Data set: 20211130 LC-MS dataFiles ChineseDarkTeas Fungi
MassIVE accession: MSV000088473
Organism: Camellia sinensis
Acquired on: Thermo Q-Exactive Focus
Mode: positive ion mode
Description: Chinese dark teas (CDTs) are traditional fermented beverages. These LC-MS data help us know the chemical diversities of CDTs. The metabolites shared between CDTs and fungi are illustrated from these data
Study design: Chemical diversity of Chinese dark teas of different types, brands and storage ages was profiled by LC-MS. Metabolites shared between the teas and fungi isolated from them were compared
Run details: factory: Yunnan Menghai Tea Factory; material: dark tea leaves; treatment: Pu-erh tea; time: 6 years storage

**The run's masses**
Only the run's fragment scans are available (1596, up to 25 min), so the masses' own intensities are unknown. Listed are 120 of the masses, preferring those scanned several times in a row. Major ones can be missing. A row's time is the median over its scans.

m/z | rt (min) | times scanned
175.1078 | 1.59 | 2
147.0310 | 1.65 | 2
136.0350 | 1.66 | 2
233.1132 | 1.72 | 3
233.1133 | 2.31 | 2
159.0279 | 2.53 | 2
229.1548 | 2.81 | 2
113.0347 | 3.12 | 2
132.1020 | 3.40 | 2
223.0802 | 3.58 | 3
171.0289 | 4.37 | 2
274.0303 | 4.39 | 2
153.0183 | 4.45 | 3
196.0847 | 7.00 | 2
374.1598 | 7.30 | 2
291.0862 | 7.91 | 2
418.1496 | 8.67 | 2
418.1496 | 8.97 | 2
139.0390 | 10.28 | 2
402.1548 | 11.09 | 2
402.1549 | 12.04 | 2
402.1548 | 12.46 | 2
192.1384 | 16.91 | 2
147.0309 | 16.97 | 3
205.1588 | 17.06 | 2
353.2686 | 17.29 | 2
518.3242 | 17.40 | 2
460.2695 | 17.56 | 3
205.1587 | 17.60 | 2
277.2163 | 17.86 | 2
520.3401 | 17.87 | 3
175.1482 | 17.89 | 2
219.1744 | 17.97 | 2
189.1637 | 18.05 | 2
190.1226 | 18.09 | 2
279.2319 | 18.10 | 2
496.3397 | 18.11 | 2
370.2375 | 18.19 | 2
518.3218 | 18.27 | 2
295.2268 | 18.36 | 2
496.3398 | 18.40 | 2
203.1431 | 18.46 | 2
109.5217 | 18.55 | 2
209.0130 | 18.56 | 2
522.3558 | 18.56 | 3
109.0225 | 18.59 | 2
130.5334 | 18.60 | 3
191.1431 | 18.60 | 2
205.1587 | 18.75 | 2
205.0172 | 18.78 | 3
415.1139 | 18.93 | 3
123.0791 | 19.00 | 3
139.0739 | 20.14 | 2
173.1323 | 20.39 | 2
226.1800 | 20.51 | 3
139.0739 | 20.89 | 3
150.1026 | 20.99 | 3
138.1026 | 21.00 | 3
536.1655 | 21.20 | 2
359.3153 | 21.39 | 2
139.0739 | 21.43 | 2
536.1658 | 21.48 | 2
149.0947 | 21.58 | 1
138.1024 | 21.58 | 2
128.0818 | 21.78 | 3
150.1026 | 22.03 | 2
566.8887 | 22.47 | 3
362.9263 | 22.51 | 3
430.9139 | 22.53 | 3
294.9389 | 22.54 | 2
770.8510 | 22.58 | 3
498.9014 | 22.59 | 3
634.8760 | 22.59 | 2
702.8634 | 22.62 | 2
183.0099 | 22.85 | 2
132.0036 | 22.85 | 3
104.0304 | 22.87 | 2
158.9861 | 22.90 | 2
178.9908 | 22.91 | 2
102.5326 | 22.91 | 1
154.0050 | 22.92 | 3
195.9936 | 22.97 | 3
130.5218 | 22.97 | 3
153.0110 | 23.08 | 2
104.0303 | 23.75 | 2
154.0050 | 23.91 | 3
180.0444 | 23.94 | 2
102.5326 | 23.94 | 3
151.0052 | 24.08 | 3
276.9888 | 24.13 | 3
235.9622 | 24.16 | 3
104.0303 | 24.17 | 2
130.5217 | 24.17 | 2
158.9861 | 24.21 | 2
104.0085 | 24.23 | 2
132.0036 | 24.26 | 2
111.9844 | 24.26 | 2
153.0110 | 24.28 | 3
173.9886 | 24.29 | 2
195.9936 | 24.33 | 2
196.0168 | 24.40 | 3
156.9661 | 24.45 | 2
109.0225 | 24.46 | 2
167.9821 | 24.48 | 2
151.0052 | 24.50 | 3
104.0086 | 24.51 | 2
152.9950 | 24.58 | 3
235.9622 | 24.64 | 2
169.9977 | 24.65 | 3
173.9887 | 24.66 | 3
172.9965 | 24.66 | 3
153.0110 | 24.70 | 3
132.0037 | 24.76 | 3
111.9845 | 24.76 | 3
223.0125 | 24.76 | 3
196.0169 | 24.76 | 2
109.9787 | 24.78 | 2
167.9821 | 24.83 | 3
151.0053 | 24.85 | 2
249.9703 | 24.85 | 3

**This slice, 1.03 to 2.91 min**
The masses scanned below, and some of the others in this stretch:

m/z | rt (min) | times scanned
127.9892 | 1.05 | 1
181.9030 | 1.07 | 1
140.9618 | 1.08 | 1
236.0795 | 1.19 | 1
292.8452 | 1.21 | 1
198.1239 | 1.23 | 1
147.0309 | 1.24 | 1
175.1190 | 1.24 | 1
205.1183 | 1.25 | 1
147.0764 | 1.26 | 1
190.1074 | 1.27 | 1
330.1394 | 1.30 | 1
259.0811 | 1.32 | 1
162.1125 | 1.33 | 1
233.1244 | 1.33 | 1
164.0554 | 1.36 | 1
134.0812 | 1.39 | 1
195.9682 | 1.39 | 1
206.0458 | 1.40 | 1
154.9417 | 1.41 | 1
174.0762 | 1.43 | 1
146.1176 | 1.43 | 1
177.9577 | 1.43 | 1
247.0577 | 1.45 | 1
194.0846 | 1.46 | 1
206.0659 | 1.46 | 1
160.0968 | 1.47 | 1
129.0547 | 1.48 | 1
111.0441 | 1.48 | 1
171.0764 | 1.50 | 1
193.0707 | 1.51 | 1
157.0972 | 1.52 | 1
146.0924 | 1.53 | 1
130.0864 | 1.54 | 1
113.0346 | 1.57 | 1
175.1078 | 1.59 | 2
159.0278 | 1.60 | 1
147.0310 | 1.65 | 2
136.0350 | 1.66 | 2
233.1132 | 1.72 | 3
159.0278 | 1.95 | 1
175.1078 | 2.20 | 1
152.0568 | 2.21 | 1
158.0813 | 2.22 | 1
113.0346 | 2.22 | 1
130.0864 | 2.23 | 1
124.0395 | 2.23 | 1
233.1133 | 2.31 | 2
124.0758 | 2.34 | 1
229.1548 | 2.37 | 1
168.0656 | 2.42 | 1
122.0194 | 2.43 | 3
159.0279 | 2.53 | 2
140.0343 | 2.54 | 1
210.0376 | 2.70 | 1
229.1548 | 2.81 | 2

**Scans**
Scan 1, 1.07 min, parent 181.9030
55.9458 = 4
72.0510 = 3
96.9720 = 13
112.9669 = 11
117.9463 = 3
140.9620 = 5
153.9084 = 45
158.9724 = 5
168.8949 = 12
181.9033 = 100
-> Likely inorganic or metal-containing ion.

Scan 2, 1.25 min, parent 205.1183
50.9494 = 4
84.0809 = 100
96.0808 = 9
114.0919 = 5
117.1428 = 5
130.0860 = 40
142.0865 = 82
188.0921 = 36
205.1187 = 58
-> Fragment formulas: 142.0865 C7H12NO2+, 130.0860 C6H12NO2+, 84.0809 C5H10N+. Likely CML - carboxymethyl lysine, NC(CCCCNCC(=O)O)C(=O)O (C8H16N2O4, [M+H]+). Class: Carboxylic acids and derivatives.
Possible structures for C8H16N2O4 [M+H]+ (probability):
  CML - carboxymethyl lysine, NC(CCCCNCC(=O)O)C(=O)O (0.74)
  N-(1-Carboxymethyl)-lysine, NCCCCC(NCC(=O)O)C(=O)O (0.05)
  not listed (0.21)

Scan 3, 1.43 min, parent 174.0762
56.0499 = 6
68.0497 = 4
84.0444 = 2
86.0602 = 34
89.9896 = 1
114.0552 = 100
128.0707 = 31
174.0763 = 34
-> Assigned product ions: 128.0707 C6H10NO2+, 114.0552 C5H8NO2+, 86.0602 C4H8NO+, 56.0499 C3H6N+. Likely formula C7H11NO4 ([M+H]+, ion C7H12NO4+).
Possible structures for C7H11NO4 [M+H]+ (probability):
  O=C(O)CCN1CCC1C(=O)O (in silico) (0.17)
  5-carboxymethylproline, O=C(O)CC1CCC(C(=O)O)N1 (0.04)
  not listed (0.79)

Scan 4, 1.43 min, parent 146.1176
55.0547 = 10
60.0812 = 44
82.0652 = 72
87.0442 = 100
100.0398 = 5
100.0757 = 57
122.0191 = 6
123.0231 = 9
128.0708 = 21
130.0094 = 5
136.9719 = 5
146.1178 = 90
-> Fragments: 100.0757 C5H10NO+, 87.0442 C4H7O2+, 82.0652 C5H8N+, 60.0812 C3H10N+. Composition C7H16NO2+; not identified further.
Possible structures for C7H16NO2 [M]+ (probability):
  Acetylcholine, CC(=O)OCC[N+](C)(C)C (0.40)
  Deoxycarnitine, C[N+](C)(C)CCCC(=O)O (0.13)
  not listed (0.47)

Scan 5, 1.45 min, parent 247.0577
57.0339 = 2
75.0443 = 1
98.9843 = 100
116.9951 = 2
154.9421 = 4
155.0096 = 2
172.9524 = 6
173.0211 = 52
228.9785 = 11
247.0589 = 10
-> Likely glycero-3-phospho-(1'-glycerol), O=P(O)(OCC(O)CO)OCC(O)CO (C6H15O8P, [M+H]+).
Possible structures for C6H15O8P [M+H]+ (probability):
  glycero-3-phospho-(1'-glycerol), O=P(O)(OCC(O)CO)OCC(O)CO (0.72)
  O=P(O)(OCC(O)CO)OC(CO)CO (0.04)
  not listed (0.24)

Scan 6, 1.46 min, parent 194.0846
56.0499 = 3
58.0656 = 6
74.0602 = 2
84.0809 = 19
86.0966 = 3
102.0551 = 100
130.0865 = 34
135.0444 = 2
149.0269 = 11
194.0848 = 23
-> Assigned ions: 130.0865 C6H12NO2+, 102.0551 C4H8NO2+. Composition C7H16NO3S+; not identified further. Class: Carboxylic acids and derivatives.

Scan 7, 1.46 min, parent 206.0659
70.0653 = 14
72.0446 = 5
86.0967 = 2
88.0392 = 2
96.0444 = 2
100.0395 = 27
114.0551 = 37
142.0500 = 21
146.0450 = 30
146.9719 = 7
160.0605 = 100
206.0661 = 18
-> Fragments: 160.0605 C6H10NO4+, 146.0450 C5H8NO4+, 114.0551 C5H8NO2+, 100.0395 C4H6NO2+. Likely formula C7H11NO6 ([M+H]+, ion C7H12NO6+). Class: Carboxylic acids and derivatives.

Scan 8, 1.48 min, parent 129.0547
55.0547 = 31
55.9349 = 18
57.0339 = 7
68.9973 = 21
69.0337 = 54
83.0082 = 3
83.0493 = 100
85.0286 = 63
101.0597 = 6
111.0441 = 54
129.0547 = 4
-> Assigned product ions: 85.0286 C4H5O2+, 83.0493 C5H7O+. Composition C6H9O3+; not identified further. Possibly formed in the source.

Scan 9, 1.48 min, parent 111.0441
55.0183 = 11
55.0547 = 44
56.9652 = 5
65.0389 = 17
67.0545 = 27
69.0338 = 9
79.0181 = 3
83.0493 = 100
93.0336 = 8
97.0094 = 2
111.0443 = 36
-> Composition C6H7O2+; not identified further. Possibly formed in the source.

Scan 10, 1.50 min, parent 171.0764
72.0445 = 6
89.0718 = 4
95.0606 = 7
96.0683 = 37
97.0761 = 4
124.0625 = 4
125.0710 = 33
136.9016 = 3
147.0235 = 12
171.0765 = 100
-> Peaks explained: 125.0710 C6H9N2O+, 97.0761 C5H9N2+, 95.0606 C5H7N2+, 89.0718 C3H9N2O+, 72.0445 C3H6NO+. Tentatively 1-methyl-5-imidazolelactic acid, Cn1cncc1CC(O)C(=O)O (C7H10N2O3, [M+H]+). Class: Azoles.
Possible structures for C7H10N2O3 [M+H]+ (probability):
  1-methyl-5-imidazolelactic acid, Cn1cncc1CC(O)C(=O)O (0.54)
  2-hydroxy-3-(1-methylimidazol-4-yl)propanoic acid, Cn1cnc(CC(O)C(=O)O)c1 (0.07)
  not listed (0.39)

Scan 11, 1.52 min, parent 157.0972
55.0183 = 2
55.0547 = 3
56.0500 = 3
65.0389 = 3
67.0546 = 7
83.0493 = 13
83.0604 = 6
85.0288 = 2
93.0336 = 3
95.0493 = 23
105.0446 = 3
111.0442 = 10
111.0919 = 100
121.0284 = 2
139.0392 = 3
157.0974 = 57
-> Assigned product ions: 111.0919 C6H11N2+, 95.0493 C6H7O+, 83.0493 C5H7O+. Likely formula C7H12N2O2 ([M+H]+, ion C7H13N2O2+).

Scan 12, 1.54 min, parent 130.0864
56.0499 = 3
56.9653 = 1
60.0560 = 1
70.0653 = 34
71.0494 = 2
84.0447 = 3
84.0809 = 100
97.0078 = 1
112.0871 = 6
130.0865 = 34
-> Assigned product ions: 84.0809 C5H10N+, 70.0653 C4H8N+. Composition C6H12NO2+; not identified further. Class: Carboxylic acids and derivatives.

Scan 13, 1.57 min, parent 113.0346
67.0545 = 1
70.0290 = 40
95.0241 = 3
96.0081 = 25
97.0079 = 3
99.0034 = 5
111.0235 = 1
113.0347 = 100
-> Fragment formulas: 96.0081 C4H2NO2+, 95.0241 C4H3N2O+, 70.0290 C3H4NO+. Likely formula C4H4N2O2 ([M+H]+, ion C4H5N2O2+). Class: Diazines.
Possible structures for C4H4N2O2 [M+H]+ (probability):
  Uracil, O=c1cc[nH]c(=O)[nH]1 (0.42)
  not listed (0.58)

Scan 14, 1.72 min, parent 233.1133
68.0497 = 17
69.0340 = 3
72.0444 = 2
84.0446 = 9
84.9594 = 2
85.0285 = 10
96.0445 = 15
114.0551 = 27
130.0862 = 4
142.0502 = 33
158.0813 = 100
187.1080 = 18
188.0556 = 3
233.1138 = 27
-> Assigned product ions: 158.0813 C7H12NO3+, 142.0502 C6H8NO3+. Likely formula C9H16N2O5 ([M+H]+, ion C9H17N2O5+). Class: Carboxylic acids and derivatives.

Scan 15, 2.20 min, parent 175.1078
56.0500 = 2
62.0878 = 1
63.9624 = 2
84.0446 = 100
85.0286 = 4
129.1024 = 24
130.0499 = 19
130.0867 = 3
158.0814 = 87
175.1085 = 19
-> Assigned ions: 158.0814 C7H12NO3+, 130.0499 C5H8NO3+, 129.1024 C6H13N2O+, 84.0446 C4H6NO+. Likely Theanine, CCNC(=O)CCC(N)C(=O)O (C7H14N2O3, [M+H]+). Class: Carboxylic acids and derivatives.
Possible structures for C7H14N2O3 [M+H]+ (probability):
  Theanine, CCNC(=O)CCC(N)C(=O)O (0.88)
  not listed (0.12)

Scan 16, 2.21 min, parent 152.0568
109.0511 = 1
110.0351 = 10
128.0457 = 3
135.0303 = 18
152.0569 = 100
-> Peaks explained: 135.0303 C5H3N4O+, 110.0351 C4H4N3O+, 109.0511 C4H5N4+. Composition C5H6N5O+; not identified further. Class: Imidazopyrimidines.

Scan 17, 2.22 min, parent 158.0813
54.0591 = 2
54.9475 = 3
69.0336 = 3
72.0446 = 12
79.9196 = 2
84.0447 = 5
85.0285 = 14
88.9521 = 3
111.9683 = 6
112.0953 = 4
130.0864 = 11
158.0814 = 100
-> Appears at about the same time as scan 15, and together they fit one molecule, C7H14N2O3, as [M+H]+ there and [M+H-NH3]+ here. That would make the ion C7H12NO3+.

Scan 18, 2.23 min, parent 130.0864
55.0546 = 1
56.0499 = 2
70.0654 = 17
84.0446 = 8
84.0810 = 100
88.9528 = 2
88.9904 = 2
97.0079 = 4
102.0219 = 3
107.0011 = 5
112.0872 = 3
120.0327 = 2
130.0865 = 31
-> Fragments: 84.0810 C5H10N+, 84.0446 C4H6NO+, 70.0654 C4H8N+. Composition C6H12NO2+; not identified further. Class: Carboxylic acids and derivatives.

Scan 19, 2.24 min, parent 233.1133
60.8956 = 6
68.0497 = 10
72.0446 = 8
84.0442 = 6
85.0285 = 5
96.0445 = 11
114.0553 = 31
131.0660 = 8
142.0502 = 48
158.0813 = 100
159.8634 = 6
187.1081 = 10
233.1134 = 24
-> Fragment formulas: 158.0813 C7H12NO3+, 142.0502 C6H8NO3+, 114.0553 C5H8NO2+, 96.0445 C5H6NO+. Likely formula C9H16N2O5 ([M+H]+, ion C9H17N2O5+). Class: Carboxylic acids and derivatives.

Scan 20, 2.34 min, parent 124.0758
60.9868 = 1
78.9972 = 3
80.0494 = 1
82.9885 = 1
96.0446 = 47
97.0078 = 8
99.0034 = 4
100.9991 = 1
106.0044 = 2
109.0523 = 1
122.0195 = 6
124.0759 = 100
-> Composition C7H10NO+; not identified further. Possibly formed in the source.

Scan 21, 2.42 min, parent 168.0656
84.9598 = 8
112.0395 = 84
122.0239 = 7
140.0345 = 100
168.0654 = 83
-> Peaks explained: 140.0345 C6H6NO3+, 122.0239 C6H4NO2+, 112.0395 C5H6NO2+. Likely formula C8H9NO3 ([M+H]+, ion C8H10NO3+).

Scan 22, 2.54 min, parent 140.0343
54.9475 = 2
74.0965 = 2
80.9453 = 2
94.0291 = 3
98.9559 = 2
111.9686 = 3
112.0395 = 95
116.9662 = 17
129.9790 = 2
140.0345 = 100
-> Likely formula C6H5NO3 ([M+H]+, ion C6H6NO3+).
Possible structures for C6H5NO3 [M+H]+ (probability):
  6-oxo-1H-pyridine-2-carboxylic acid, O=C(O)c1cccc(=O)[nH]1 (0.06)
  5-Hydroxypicolinic acid, O=C(O)c1ccc(O)cn1 (0.04)
  not listed (0.90)

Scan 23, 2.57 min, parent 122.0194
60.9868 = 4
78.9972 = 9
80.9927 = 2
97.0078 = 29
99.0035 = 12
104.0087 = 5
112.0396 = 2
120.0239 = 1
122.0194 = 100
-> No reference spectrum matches. No confident formula. Losses from the precursor: H2O to 104.0087.

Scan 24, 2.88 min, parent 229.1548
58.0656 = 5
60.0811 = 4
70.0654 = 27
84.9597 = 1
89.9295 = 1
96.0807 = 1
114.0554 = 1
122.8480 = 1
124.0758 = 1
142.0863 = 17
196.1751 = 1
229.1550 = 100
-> Assigned ions: 142.0863 C7H12NO2+, 124.0758 C7H10NO+, 114.0554 C5H8NO2+, 70.0654 C4H8N+, 60.0811 C3H10N+, 58.0656 C3H8N+. Composition C11H21N2O3+; not identified further. Class: Carboxylic acids and derivatives.

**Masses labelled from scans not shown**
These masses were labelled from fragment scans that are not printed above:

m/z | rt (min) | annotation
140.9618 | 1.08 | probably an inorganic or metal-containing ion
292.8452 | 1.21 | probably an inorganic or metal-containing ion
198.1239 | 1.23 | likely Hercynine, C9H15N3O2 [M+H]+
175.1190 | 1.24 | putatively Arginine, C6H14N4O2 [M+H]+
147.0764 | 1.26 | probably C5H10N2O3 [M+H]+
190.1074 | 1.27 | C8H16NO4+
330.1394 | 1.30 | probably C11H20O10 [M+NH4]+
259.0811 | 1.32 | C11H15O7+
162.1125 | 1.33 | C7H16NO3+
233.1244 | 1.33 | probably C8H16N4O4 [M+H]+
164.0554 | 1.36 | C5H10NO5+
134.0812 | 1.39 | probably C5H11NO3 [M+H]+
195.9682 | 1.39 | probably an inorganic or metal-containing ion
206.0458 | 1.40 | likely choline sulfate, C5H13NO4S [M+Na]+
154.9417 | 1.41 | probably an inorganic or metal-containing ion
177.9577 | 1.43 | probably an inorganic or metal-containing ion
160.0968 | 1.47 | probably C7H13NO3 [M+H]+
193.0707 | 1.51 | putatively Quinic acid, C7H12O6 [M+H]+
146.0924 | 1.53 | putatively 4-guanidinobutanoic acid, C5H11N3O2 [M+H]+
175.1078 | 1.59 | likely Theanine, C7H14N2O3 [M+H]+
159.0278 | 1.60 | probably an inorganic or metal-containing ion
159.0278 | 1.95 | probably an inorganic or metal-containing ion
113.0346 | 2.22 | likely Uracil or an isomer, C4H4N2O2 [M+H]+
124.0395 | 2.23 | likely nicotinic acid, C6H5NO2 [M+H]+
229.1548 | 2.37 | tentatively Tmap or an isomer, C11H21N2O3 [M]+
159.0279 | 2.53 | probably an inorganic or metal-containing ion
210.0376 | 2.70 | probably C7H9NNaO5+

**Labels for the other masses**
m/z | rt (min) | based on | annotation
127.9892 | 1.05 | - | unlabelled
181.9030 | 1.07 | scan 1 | probably an inorganic or metal-containing ion
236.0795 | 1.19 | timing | probably [M+K]+ of the molecule that gives 198.1239 (likely Hercynine)
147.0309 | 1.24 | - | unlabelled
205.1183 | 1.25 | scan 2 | likely CML - carboxymethyl lysine, C8H16N2O4 [M+H]+
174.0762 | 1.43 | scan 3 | probably C7H11NO4 [M+H]+
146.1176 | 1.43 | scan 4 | C7H16NO2+
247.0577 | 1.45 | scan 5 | likely glycero-3-phospho-(1'-glycerol), C6H15O8P [M+H]+
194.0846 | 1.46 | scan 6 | C7H16NO3S+
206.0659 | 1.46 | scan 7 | probably C7H11NO6 [M+H]+
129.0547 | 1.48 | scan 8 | C6H9O3+
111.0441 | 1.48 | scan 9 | C6H7O2+
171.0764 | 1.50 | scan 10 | tentatively 1-methyl-5-imidazolelactic acid, C7H10N2O3 [M+H]+
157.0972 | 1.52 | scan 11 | probably C7H12N2O2 [M+H]+
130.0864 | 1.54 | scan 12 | C6H12NO2+
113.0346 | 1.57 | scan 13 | probably C4H4N2O2 [M+H]+
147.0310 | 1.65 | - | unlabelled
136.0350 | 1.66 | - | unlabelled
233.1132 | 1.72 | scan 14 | probably C9H16N2O5 [M+H]+
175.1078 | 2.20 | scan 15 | likely Theanine, C7H14N2O3 [M+H]+
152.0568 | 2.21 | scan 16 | C5H6N5O+
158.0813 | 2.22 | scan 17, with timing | probably [M+H-NH3]+ of the molecule that gives 175.1078 (likely Theanine)
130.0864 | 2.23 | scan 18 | C6H12NO2+
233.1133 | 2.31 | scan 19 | probably C9H16N2O5 [M+H]+
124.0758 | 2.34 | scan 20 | C7H10NO+
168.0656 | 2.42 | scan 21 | probably C8H9NO3 [M+H]+
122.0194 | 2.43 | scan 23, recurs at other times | unlabelled (perhaps background, or a peak's tail)
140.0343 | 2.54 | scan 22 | probably C6H5NO3 [M+H]+
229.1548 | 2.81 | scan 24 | C11H21N2O3+

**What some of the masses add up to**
- At 1.23 min, 2 masses probably come from one molecule, likely Hercynine (C9H15N3O2): 198.1239 [M+H]+ and 236.0795 [M+K]+.
- At 2.20 min, 2 masses probably come from one molecule, likely Theanine (C7H14N2O3): 175.1078 [M+H]+ and 158.0813 [M+H-NH3]+.